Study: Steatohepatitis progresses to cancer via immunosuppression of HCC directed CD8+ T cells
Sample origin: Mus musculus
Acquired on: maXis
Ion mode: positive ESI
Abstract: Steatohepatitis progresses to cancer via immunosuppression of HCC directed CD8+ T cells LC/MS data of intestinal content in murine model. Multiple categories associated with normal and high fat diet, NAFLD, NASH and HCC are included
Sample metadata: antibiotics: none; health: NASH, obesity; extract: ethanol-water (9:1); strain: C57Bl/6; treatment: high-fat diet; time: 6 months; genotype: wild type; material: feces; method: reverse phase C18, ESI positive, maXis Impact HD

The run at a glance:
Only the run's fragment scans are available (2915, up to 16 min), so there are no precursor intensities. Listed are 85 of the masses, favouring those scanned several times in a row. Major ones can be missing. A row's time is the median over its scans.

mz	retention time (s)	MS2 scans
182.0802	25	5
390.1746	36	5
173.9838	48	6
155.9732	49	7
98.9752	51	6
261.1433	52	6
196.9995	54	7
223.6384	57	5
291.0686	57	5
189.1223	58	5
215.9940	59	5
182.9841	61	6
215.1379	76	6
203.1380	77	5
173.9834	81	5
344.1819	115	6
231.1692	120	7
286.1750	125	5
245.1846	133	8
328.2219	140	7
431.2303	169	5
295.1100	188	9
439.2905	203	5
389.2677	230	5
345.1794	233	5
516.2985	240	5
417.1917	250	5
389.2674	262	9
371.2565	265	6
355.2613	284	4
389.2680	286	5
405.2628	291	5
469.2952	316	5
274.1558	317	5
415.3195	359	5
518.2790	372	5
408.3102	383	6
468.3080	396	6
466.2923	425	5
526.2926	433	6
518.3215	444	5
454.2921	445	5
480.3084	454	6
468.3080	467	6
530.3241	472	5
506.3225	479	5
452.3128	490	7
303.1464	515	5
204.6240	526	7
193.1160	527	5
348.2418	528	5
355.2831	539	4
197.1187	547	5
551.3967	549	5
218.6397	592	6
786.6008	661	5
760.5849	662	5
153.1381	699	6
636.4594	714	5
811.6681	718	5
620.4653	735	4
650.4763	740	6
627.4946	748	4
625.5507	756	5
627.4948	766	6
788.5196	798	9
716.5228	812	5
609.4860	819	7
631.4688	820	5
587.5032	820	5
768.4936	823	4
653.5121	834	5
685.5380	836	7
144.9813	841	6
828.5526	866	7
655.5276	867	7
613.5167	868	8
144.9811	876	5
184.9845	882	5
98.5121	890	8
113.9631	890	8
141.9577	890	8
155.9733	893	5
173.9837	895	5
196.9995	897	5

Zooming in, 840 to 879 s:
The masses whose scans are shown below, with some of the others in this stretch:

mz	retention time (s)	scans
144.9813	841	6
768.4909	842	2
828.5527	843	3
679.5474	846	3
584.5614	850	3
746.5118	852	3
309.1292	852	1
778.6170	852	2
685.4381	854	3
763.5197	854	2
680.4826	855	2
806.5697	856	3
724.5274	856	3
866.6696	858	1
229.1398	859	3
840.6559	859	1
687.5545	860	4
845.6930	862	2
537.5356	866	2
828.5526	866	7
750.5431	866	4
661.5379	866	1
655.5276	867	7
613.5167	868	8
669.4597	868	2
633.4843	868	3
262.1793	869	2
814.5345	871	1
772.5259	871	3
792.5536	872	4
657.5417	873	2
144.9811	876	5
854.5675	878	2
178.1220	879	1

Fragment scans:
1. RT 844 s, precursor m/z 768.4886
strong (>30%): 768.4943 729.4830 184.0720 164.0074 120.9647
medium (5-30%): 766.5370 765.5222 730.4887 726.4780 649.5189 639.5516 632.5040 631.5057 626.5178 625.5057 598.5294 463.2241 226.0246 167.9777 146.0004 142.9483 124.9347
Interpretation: Tentative composition C43H72NNaO7P+. Another ion of the same compound would help confirm this.
Peak formulas, by exact mass: 768.4943 C43H72NNaO7P+ precursor | 726.4780 C41H70NNaO6P+ | 649.5189 C41H70NaO4+ | 631.5057 C41H68NaO3+ | 598.5294 C41H69NNa+ | 164.0074 C2H8NNaO4P+ | 146.0004 C4H5NO3P+

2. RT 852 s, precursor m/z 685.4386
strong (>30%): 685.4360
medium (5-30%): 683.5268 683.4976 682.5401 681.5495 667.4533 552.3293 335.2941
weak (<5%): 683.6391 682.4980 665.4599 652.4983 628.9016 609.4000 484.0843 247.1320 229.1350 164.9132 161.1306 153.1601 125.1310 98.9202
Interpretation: Tentative composition C42H63NaO4P+. Another ion of the same compound would help confirm this.

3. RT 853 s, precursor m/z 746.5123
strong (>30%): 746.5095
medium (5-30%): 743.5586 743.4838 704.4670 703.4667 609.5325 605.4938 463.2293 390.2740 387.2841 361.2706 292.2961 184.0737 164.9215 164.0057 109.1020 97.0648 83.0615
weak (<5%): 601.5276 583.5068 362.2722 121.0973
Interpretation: Tentative composition C43H73NO7P+. This scan alone may not settle the call.
Peak formulas, by exact mass: 746.5095 C43H73NO7P+ precursor | 704.4670 C40H67NO7P+ | 703.4667 C41H68O7P+ | 605.4938 C41H65O3+ | 583.5068 C39H67O3+ | 361.2706 C23H37O3+ | 292.2961 C20H38N+ | 109.1020 C8H13+ | 97.0648 C6H9O+

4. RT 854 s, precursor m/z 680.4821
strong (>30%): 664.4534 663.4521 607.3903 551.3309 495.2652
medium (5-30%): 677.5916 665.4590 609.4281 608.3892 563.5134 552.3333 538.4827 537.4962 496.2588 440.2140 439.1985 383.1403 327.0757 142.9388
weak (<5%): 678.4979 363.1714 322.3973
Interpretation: Likely Tris(2,4-di-tert-butylphenyl)phosphate, CC(C)(C)c1ccc(OP(=O)(Oc2ccc(C(C)(C)C)cc2C(C)(C)C)Oc2ccc(C(C)(C)C)cc2C(C)(C)C)c(C(C)(C)C)c1 (C42H63O4P, [M+NH4]+). Class: Organic phosphoric acids and derivatives.
Peak formulas, by exact mass: 663.4521 C42H64O4P+ | 608.3892 C37H55NO4P+ | 607.3903 C38H56O4P+ | 563.5134 C40H67O+ | 551.3309 C34H48O4P+ | 537.4962 C38H65O+ | 496.2588 C29H39NO4P+ | 495.2652 C30H40O4P+ | 439.1985 C26H32O4P+ | 383.1403 C22H24O4P+ | 327.0757 C18H16O4P+
Ranked candidates for C42H63O4P [M+NH4]+: Tris(2,4-di-tert-butylphenyl)phosphate, CC(C)(C)c1ccc(OP(=O)(Oc2ccc(C(C)(C)C)cc2C(C)(C)C)Oc2ccc(C(C)(C)C)cc2C(C)(C)C)c(C(C)(C)C)c1 (0.73) | not listed (0.27)

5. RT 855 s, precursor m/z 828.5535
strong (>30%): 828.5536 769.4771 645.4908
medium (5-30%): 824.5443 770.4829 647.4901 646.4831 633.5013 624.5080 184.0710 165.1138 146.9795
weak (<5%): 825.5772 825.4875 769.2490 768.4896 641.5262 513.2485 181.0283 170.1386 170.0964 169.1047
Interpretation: Composition C46H80NNaO8P+; not identified further. Class: Glycerophospholipids. This scan alone may not settle the call.
Peak formulas, by exact mass: 828.5536 C46H80NNaO8P+ precursor | 769.4771 C43H71NaO8P+ | 768.4896 C43H72NNaO7P+ | 170.0964 C12H12N+

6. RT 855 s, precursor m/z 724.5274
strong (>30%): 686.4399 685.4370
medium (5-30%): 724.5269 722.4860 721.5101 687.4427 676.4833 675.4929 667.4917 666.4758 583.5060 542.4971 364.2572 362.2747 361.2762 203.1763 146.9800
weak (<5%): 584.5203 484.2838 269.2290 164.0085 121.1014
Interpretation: Tentative composition C41H75NO7P+. Some main peaks are unassigned, so the spectrum may be mixed.

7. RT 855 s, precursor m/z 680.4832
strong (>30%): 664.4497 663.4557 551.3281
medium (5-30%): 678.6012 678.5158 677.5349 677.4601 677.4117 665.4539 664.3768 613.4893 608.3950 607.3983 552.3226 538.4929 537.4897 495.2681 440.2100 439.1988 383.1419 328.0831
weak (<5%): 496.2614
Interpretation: Tentative composition C42H67NO4P+.
Peak formulas, by exact mass: 664.4497 C41H63NO4P+ | 663.4557 C42H64O4P+ | 552.3226 C33H47NO4P+ | 551.3281 C34H48O4P+ | 496.2614 C29H39NO4P+ | 495.2681 C30H40O4P+ | 439.1988 C26H32O4P+ | 383.1419 C22H24O4P+

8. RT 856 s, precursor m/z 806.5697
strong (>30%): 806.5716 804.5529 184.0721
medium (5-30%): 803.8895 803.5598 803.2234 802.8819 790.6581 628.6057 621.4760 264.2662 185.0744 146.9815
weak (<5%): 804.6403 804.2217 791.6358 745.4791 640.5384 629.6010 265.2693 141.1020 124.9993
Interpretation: Likely formula C46H80NO8P ([M+H]+, ion C46H81NO8P+). Class: Glycerophospholipids.
Peak formulas, by exact mass: 806.5716 C46H81NO8P+ precursor | 264.2662 C18H34N+ | 184.0721 C5H15NO4P+ | 124.9993 C2H6O4P+

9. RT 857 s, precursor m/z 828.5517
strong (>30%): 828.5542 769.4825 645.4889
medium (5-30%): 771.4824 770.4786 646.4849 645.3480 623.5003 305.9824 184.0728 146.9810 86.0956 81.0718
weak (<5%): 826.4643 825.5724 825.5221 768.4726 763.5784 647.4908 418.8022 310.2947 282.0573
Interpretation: Composition C46H80NNaO8P+; not identified further. Class: Glycerophospholipids.
Peak formulas, by exact mass: 828.5542 C46H80NNaO8P+ precursor | 645.3480 C34H55NaO8P+ | 146.9810 C2H5NaO4P+ | 86.0956 C5H12N+

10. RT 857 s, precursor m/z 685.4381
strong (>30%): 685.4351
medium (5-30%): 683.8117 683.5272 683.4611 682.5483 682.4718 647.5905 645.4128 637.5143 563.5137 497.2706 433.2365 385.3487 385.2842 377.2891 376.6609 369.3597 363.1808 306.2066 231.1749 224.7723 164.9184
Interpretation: Comes out with scan 4, and together they fit one molecule, C42H63O4P, as [M+NH4]+ there and [M+Na]+ here. That would make the ion C42H63NaO4P+.

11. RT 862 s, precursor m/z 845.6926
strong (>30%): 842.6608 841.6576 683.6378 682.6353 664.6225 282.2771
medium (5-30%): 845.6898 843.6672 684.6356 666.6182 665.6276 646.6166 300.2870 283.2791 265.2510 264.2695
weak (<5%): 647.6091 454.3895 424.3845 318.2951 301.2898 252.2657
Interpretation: Tentative composition C48H94NO10+. What was isolated is the M+1 isotope of that ion.

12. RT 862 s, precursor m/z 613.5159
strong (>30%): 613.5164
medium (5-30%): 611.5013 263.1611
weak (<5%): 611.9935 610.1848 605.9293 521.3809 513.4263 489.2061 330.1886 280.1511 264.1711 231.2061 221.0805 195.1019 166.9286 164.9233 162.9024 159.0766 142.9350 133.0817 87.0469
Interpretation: Tentative composition C40H69O4+. This scan alone may not settle the call.

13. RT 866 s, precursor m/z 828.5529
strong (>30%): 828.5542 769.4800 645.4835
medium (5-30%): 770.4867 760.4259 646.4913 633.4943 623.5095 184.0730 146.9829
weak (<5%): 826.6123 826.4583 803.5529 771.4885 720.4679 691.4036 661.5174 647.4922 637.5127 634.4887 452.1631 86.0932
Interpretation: Composition C46H80NNaO8P+; not identified further. Class: Glycerophospholipids.
Peak formulas, by exact mass: 828.5542 C46H80NNaO8P+ precursor | 769.4800 C43H71NaO8P+ | 146.9829 C4H4O4P+

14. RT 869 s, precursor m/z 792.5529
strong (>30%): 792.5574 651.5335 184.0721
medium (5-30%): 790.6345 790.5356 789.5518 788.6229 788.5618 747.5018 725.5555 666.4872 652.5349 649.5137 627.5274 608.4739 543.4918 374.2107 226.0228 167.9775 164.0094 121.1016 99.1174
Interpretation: Tentative composition C45H79NO8P+. Class: Glycerophospholipids.
Peak formulas, by exact mass: 792.5574 C45H79NO8P+ precursor | 651.5335 C43H71O4+ | 608.4739 C36H67NO4P+ | 184.0721 C5H15NO4P+ | 164.0094 C4H7NO4P+ | 121.1016 C9H13+ | 99.1174 C7H15+

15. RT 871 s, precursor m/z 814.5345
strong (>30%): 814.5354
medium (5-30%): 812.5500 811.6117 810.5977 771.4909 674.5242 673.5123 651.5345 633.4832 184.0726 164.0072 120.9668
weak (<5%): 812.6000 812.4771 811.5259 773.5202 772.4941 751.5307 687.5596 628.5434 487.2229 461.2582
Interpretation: Tentative composition C45H78NNaO8P+.
Peak formulas, by exact mass: 814.5354 C45H78NNaO8P+ precursor | 771.4909 C43H73NaO8P+ | 487.2229 C25H37NaO6P+ | 461.2582 C21H43NaO7P+ | 164.0072 C2H8NNaO4P+ | 120.9668 C2H2O4P+

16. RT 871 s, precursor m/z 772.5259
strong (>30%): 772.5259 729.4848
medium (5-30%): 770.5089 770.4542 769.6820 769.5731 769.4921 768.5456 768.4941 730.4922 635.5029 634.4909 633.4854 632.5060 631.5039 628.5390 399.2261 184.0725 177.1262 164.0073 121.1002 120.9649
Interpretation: Composition C43H76NNaO7P+; not identified further. Class: Glycerophospholipids. Another ion of the same compound would help confirm this.
Peak formulas, by exact mass: 772.5259 C43H76NNaO7P+ precursor | 729.4848 C41H71NaO7P+ | 177.1262 C12H17O+ | 164.0073 C2H8NNaO4P+ | 121.1002 C9H13+

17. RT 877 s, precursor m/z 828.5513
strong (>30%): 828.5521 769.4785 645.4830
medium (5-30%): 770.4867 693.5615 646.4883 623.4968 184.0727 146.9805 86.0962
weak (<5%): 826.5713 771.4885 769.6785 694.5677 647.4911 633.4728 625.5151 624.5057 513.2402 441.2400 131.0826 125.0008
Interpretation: Composition C46H80NNaO8P+; not identified further. Class: Glycerophospholipids.
Peak formulas, by exact mass: 828.5521 C46H80NNaO8P+ precursor | 769.4785 C43H71NaO8P+ | 146.9805 C2H5NaO4P+ | 86.0962 C5H12N+

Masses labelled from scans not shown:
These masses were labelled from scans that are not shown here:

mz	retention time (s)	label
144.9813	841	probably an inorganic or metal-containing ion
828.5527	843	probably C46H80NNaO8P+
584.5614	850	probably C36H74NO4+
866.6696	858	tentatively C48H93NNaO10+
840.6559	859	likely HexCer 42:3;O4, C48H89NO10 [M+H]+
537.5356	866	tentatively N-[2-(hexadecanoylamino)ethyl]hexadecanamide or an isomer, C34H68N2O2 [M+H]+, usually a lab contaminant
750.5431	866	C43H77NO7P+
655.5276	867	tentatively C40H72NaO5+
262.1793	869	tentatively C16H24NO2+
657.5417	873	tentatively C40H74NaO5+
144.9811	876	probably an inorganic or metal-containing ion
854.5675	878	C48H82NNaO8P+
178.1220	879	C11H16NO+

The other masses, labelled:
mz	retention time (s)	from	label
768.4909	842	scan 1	tentatively C43H72NNaO7P+
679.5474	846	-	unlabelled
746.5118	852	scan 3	tentatively C43H73NO7P+
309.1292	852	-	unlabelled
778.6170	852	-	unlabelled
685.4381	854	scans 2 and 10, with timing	probably [M+Na]+ of the molecule that gives 680.4826 (likely Tris(2,4-di-tert-butylphenyl)phosphate), usually a lab contaminant
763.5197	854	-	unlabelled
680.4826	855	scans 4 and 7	likely Tris(2,4-di-tert-butylphenyl)phosphate, C42H63O4P [M+NH4]+, usually a lab contaminant
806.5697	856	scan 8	probably C46H80NO8P [M+H]+
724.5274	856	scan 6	tentatively C41H75NO7P+ (the spectrum may be mixed)
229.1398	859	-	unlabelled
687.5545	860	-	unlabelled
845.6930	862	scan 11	perhaps an isotope peak of C48H94NO10+
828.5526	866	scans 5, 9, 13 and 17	probably C46H80NNaO8P+
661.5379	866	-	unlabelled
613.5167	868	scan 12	tentatively C40H69O4+
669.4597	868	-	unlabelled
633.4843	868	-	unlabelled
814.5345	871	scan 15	tentatively C45H78NNaO8P+
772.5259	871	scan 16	probably C43H76NNaO7P+
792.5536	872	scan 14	tentatively C45H79NO8P+

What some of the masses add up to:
- At 855 s, 2 masses probably come from one molecule, likely Tris(2,4-di-tert-butylphenyl)phosphate (C42H63O4P), usually a lab contaminant: 680.4826 [M+NH4]+ and 685.4381 [M+Na]+.